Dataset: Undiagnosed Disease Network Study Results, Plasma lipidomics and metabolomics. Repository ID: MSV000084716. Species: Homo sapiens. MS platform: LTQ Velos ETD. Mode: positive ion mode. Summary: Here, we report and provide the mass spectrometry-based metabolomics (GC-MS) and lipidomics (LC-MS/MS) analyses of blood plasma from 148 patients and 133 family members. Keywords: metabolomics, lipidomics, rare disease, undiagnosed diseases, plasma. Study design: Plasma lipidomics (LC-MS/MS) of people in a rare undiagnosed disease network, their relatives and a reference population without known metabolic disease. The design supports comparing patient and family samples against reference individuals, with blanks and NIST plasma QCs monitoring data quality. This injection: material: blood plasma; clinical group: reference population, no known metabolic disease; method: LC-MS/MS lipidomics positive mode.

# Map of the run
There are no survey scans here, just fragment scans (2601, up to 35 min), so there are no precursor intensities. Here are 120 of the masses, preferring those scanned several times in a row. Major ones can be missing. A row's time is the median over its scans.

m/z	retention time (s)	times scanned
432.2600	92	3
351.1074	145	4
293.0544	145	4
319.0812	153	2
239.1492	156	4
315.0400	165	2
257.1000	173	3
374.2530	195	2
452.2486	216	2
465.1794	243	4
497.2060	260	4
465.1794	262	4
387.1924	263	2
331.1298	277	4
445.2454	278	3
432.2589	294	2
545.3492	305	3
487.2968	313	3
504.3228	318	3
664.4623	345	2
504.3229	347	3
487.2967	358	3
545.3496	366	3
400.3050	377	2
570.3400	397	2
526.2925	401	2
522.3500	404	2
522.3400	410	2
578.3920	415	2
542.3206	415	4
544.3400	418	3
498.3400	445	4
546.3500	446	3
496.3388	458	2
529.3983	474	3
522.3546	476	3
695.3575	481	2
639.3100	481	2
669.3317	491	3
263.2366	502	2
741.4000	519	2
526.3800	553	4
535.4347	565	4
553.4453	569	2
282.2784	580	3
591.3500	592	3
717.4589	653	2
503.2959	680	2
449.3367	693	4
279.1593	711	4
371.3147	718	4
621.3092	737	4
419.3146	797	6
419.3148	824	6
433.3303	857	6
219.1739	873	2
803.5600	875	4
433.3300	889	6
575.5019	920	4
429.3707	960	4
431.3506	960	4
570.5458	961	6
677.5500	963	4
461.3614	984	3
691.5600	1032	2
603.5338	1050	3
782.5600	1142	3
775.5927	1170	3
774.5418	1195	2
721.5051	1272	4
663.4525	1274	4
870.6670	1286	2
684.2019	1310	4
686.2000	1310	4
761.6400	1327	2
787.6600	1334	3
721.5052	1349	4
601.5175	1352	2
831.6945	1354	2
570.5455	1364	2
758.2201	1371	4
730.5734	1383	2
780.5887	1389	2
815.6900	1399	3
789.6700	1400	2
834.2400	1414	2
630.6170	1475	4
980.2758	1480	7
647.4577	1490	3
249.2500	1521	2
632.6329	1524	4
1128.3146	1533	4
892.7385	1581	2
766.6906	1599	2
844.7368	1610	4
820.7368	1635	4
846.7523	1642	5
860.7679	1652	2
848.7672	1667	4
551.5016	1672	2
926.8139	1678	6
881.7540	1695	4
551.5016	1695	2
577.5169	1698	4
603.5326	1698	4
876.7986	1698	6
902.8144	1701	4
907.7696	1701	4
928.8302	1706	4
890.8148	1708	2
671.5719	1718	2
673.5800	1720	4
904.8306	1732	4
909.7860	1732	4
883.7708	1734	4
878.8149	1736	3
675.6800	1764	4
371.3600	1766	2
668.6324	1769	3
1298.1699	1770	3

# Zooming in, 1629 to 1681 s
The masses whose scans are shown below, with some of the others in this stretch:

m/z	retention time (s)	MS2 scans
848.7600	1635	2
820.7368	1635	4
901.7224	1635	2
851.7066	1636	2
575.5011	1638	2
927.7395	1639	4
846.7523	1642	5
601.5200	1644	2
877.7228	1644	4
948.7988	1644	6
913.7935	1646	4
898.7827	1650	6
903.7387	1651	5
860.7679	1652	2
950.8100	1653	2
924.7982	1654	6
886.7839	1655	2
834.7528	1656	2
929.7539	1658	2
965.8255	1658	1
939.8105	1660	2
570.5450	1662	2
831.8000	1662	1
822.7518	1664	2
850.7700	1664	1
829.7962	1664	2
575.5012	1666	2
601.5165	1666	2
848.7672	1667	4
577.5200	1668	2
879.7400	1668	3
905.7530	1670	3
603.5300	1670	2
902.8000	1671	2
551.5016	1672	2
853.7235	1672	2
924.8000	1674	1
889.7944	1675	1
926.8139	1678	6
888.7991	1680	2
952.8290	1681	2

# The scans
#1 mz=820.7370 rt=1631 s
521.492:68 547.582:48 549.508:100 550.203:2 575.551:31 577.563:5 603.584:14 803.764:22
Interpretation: Composition C51H98NO6+; not identified further. A better scan would help confirm this.

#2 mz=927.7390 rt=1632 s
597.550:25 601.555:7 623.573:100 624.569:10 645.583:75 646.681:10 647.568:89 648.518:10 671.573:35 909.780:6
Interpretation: Ion C59H100NaO6+, likely [M+Na]+ of C59H100O6; structure open. Estimated probability 0.90. Likely class: Glycerolipids. A better scan would help confirm this.
Peak assignments: 645.583 = C42H77O4+

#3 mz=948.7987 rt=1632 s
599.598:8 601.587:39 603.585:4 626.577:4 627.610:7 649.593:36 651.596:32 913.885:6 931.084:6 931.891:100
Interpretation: Tentative composition C61H106NO6+.

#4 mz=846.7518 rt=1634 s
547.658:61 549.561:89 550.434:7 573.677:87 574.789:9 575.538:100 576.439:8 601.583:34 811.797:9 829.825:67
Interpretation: Ion C53H100NO6+, likely [M+NH4]+ of C53H96O6; structure open.

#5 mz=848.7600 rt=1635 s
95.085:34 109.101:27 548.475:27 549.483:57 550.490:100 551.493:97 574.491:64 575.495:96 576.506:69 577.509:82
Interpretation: Composition C53H100NO6+; not identified further. What was isolated is the M+2 isotope of that ion.

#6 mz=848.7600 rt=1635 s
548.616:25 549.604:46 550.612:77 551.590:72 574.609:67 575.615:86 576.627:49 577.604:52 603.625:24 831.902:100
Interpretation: Tentative composition C53H100NO6+. What was isolated is the M+2 isotope of that ion.

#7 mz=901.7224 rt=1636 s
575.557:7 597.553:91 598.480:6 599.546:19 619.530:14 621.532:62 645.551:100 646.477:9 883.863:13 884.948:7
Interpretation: Composition C57H98NaO6+; not identified further. A better scan would help confirm this.

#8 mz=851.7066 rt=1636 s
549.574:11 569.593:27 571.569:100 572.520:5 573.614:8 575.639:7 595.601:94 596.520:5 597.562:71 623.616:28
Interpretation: Composition C53H96NaO6+; not identified further. A better scan would help confirm this.

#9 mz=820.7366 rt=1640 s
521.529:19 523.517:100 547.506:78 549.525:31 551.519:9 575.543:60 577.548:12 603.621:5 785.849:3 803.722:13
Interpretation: Composition C51H98NO6+; not identified further. A better scan would help confirm this.

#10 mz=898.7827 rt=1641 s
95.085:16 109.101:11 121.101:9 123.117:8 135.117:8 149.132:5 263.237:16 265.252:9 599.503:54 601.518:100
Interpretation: Lipid: TG 54:5 (C57H100O6, [M+NH4]+). Sum composition; the individual chains are not resolved.
Peak assignments: 95.085 = C7H11+; 109.101 = C8H13+; 121.101 = C9H13+; 123.117 = C9H15+; 135.117 = C10H15+; 149.132 = C11H17+; 263.237 = C18H31O+; 265.252 = C18H33O+; 599.503 = C39H67O4+; 601.518 = C39H69O4+

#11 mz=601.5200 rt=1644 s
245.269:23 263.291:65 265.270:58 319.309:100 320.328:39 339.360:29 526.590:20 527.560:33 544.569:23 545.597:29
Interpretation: Tentative composition C39H69O4+. A better scan would help confirm this.

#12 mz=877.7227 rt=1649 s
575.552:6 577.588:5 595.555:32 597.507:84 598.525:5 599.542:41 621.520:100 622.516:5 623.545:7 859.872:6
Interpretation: Ion C55H98NaO6+, likely [M+Na]+ of C55H98O6; structure open. A better scan would help confirm this. Estimated probability 0.71.
Peak assignments: 577.588 = C39H77O2+; 621.520 = C40H70NaO3+

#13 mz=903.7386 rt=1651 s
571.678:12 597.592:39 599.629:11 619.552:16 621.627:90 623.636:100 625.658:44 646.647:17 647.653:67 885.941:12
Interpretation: Comes out with scan 10, and the two masses fit one molecule, C57H100O6, as [M+NH4]+ there and [M+Na]+ here. The ion is then C57H100NaO6+.

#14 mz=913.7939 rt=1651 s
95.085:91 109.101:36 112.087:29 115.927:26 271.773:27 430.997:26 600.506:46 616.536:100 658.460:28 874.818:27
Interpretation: Tentative composition C57H105N2O6+. This ion alone may not settle the call.

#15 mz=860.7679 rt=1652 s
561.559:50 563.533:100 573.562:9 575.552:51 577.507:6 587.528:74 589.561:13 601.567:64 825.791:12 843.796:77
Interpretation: Tentative composition C54H102NO6+.

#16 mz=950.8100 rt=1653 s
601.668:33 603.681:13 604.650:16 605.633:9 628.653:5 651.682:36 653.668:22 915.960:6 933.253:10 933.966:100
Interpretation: Tentative composition C61H108NO6+. A better scan would help confirm this.

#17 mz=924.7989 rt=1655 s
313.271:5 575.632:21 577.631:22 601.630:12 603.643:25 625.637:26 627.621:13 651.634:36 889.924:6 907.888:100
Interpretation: Tentative composition C59H106NO6+.

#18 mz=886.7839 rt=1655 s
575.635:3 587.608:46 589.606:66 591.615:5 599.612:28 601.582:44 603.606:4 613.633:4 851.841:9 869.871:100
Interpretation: Tentative composition C56H104NO6+.

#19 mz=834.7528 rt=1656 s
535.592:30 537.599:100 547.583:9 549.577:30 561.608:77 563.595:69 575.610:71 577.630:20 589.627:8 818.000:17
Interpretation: Tentative composition C52H100NO6+.

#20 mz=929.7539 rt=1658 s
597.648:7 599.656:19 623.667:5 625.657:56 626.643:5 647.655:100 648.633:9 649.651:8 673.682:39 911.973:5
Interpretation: Composition C59H102NaO6+; not identified further. A better scan would help confirm this.

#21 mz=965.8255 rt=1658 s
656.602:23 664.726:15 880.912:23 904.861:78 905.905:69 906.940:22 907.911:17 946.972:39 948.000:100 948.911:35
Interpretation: Composition C61H109N2O6+; not identified further. This ion alone may not settle the call.

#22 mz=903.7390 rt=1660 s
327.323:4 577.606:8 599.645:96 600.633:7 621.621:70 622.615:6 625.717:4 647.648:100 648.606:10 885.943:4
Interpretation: This mass peaks at the same time as that of scan 10, and together they fit one molecule, C57H100O6, as [M+NH4]+ there and [M+Na]+ here. That would make the ion C57H100NaO6+.

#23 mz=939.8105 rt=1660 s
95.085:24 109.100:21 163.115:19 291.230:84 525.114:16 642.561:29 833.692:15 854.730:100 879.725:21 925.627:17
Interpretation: Tentative composition C59H107N2O6+. This ion alone may not settle the call.

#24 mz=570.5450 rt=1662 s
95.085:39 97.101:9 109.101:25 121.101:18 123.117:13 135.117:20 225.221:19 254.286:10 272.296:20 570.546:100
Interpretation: Ranked ion formulas (unconfirmed): C35H72NO4+, score 0.73. Under C35H72NO4+: peaks explained: 225.221 C15H29O+, 135.117 C10H15+, 123.117 C9H15+, 121.101 C9H13+, 109.101 C8H13+, 97.101 C7H13+, 95.085 C7H11+.

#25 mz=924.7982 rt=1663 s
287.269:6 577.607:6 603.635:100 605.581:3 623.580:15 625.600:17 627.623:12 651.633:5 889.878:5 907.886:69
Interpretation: Tentative composition C59H106NO6+. A better scan would help confirm this.

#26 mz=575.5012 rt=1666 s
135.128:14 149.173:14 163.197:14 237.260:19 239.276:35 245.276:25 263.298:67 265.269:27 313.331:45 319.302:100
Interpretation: Tentative composition C37H67O4+. A better scan would help confirm this.

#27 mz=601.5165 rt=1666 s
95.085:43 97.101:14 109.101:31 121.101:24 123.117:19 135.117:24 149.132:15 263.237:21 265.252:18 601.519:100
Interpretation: Ion C39H69O4+, likely [M+H-H2O]+ of C39H70O5; structure open. Estimated probability 0.85.
Peak assignments: 95.085 = C7H11+; 97.101 = C7H13+; 109.101 = C8H13+; 121.101 = C9H13+; 123.117 = C9H15+; 135.117 = C10H15+; 149.132 = C11H17+; 263.237 = C18H31O+; 265.252 = C18H33O+; 601.519 = precursor

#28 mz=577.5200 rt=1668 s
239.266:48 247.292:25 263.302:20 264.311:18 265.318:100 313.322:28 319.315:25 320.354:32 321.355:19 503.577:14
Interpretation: Composition C37H69O4+; not identified further. A better scan would help confirm this.

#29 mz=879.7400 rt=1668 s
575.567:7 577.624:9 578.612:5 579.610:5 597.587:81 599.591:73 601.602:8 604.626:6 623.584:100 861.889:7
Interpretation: Composition C55H100NaO6+; not identified further. A better scan would help confirm this.

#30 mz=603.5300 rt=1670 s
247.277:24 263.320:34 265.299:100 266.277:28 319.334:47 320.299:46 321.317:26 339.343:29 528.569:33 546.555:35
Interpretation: Composition C39H71O4+; not identified further. A better scan would help confirm this.

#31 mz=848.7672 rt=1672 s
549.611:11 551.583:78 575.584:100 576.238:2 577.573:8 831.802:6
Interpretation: Composition C53H102NO6+; not identified further. A better scan would help confirm this.

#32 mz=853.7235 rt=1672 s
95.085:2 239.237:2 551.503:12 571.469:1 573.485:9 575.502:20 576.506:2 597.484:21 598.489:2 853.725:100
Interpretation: Ion C53H98NaO6+, likely [M+Na]+ of C53H98O6; structure open. Estimated probability 0.88. Likely class: Glycerolipids.
Peak assignments: 95.085 = C7H11+; 239.237 = C16H31O+; 551.503 = C35H67O4+; 597.484 = C37H66NaO4+; 853.725 = precursor

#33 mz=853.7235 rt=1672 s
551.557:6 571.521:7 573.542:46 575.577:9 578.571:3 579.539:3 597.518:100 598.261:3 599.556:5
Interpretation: Ion C53H98NaO6+, likely [M+Na]+ of C53H98O6; structure open. Estimated probability 0.89. Likely class: Glycerolipids. A better scan would help confirm this.
Peak assignments: 551.557 = C40H71+; 573.542 = C35H73O5+; 575.577 = C39H75O2+; 597.518 = C38H70NaO3+

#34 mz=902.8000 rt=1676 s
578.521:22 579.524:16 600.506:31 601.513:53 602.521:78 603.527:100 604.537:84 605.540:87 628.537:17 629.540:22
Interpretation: No confident match or formula.

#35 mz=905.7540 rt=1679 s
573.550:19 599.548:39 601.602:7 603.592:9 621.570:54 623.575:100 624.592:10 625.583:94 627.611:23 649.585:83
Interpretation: Tentative composition C59H101O6+. A better scan would help confirm this.

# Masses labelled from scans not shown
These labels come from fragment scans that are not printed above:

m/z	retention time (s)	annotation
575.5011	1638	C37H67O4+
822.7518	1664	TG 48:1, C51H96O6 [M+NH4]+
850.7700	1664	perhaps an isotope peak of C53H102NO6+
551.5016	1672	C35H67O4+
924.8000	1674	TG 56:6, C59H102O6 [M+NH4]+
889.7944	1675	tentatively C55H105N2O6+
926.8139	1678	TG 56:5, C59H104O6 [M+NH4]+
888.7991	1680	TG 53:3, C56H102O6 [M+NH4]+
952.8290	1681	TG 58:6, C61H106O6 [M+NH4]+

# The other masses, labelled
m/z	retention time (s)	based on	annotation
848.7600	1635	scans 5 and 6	perhaps an isotope peak of C53H100NO6+
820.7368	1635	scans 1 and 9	probably C51H98NO6+
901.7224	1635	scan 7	probably C57H98NaO6+
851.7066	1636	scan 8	probably C53H96NaO6+
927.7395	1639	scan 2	probably C59H100O6 [M+Na]+
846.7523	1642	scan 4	probably C53H96O6 [M+NH4]+
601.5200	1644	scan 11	tentatively C39H69O4+
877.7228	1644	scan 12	probably C55H98O6 [M+Na]+
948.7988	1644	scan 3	tentatively C61H106NO6+
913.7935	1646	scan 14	tentatively C57H105N2O6+
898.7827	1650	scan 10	TG 54:5, C57H100O6 [M+NH4]+
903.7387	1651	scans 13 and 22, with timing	probably [M+Na]+ of the molecule that gives 898.7827 (TG 54:5)
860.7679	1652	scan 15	tentatively C54H102NO6+
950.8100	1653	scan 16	tentatively C61H108NO6+
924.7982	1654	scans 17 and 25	tentatively C59H106NO6+
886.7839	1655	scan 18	tentatively C56H104NO6+
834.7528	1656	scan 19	tentatively C52H100NO6+
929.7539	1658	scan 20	probably C59H102NaO6+
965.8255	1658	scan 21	probably C61H109N2O6+
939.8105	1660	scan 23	tentatively C59H107N2O6+
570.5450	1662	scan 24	no label
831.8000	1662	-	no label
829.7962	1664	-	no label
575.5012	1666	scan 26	tentatively C37H67O4+
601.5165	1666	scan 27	probably C39H70O5 [M+H-H2O]+
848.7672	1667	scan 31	probably C53H102NO6+
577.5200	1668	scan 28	probably C37H69O4+
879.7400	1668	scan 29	probably C55H100NaO6+
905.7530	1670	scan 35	tentatively C59H101O6+
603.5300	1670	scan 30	probably C39H71O4+
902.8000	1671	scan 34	no label
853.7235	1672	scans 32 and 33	probably C53H98O6 [M+Na]+

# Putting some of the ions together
- At 1650 s, 2 masses probably come from one molecule, TG 54:5 (C57H100O6): 898.7827 [M+NH4]+ and 903.7387 [M+Na]+.